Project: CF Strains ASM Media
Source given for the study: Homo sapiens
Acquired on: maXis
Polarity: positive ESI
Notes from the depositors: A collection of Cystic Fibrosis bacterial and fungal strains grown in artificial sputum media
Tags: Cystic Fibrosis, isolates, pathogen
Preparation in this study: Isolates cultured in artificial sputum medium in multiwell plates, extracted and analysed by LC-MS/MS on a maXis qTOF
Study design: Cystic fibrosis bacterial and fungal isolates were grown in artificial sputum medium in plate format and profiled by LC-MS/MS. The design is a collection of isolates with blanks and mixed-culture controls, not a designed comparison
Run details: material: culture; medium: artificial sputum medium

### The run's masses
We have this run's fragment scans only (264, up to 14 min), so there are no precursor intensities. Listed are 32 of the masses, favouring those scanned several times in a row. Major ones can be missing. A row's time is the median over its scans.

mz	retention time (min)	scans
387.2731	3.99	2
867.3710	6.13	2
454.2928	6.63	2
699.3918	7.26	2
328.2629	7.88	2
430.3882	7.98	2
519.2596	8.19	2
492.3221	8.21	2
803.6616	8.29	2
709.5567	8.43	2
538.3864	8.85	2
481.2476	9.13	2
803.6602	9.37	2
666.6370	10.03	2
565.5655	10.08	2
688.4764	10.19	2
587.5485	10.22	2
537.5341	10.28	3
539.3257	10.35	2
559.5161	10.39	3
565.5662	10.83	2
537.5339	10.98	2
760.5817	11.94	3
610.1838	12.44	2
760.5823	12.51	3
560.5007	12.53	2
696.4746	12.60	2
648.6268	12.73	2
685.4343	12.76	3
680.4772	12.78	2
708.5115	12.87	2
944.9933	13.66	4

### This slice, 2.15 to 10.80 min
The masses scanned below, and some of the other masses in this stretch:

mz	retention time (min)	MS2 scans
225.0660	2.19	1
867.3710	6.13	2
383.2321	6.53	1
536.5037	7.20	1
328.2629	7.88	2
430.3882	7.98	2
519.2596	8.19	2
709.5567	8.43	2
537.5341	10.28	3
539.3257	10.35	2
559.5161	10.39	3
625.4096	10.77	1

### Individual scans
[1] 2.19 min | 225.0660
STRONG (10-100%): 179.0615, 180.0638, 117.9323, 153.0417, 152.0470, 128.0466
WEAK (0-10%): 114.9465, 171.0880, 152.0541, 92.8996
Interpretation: [M+H]+ of C13H8N2O2; best candidate, uncertain: phenazine-1-carboxylic acid, O=C(O)c1cccc2nc3ccccc3nc12. This scan alone may not settle the call. Estimated probability 0.64.
Peaks:
- m/z 179.0615 C12H7N2+ (loss of CH2O2)
Candidates for C13H8N2O2 [M+H]+, with the chance of each:
- phenazine-1-carboxylic acid, O=C(O)c1cccc2nc3ccccc3nc12, p=64%
- phenazine-2-carboxylic acid, O=C(O)c1ccc2nc3ccccc3nc2c1, p=3%
- benzo[c]cinnoline-4-carboxylic acid, O=C(O)c1cccc2c1nnc1ccccc12, p=3%
- other, p=30%

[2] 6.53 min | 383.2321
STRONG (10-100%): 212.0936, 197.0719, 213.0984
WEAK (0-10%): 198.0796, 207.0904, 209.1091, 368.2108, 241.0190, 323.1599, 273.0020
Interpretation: Tentative composition C23H31N2O3+. This scan alone may not settle the call. Estimated probability 0.73.
Peaks:
- m/z 209.1091 C14H13N2+ (loss of C9H18O3)
- m/z 207.0904 C14H11N2+ (loss of C9H20O3)
- m/z 197.0719 C12H9N2O+ (loss of C11H22O2)
Candidates for C23H30N2O3 [M+H]+, with the chance of each:
- CCC(C)C(=O)C(CCC(C)=O)C(=N)c1c(O)ccc2cc(N(C)C)ccc12, p=24%
- other, p=76%

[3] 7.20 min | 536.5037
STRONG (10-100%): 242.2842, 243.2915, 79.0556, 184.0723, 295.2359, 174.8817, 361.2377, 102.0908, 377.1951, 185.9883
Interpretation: Tentative composition C34H66NO3+. Much of the strong signal is not assigned to this ion.

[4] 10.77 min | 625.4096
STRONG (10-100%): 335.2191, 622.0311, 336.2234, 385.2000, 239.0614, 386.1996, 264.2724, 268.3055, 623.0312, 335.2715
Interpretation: No confident match or formula.

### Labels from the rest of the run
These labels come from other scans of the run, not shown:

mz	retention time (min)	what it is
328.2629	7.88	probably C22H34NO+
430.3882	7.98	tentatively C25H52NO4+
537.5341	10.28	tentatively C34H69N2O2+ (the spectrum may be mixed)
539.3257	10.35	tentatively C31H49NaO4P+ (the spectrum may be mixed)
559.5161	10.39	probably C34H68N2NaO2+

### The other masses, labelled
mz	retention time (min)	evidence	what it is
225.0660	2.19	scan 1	tentatively phenazine-1-carboxylic acid, C13H8N2O2 [M+H]+
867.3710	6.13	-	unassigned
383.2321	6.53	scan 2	tentatively C23H31N2O3+
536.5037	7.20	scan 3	tentatively C34H66NO3+ (the spectrum may be mixed)
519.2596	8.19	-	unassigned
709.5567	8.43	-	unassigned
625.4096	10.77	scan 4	unassigned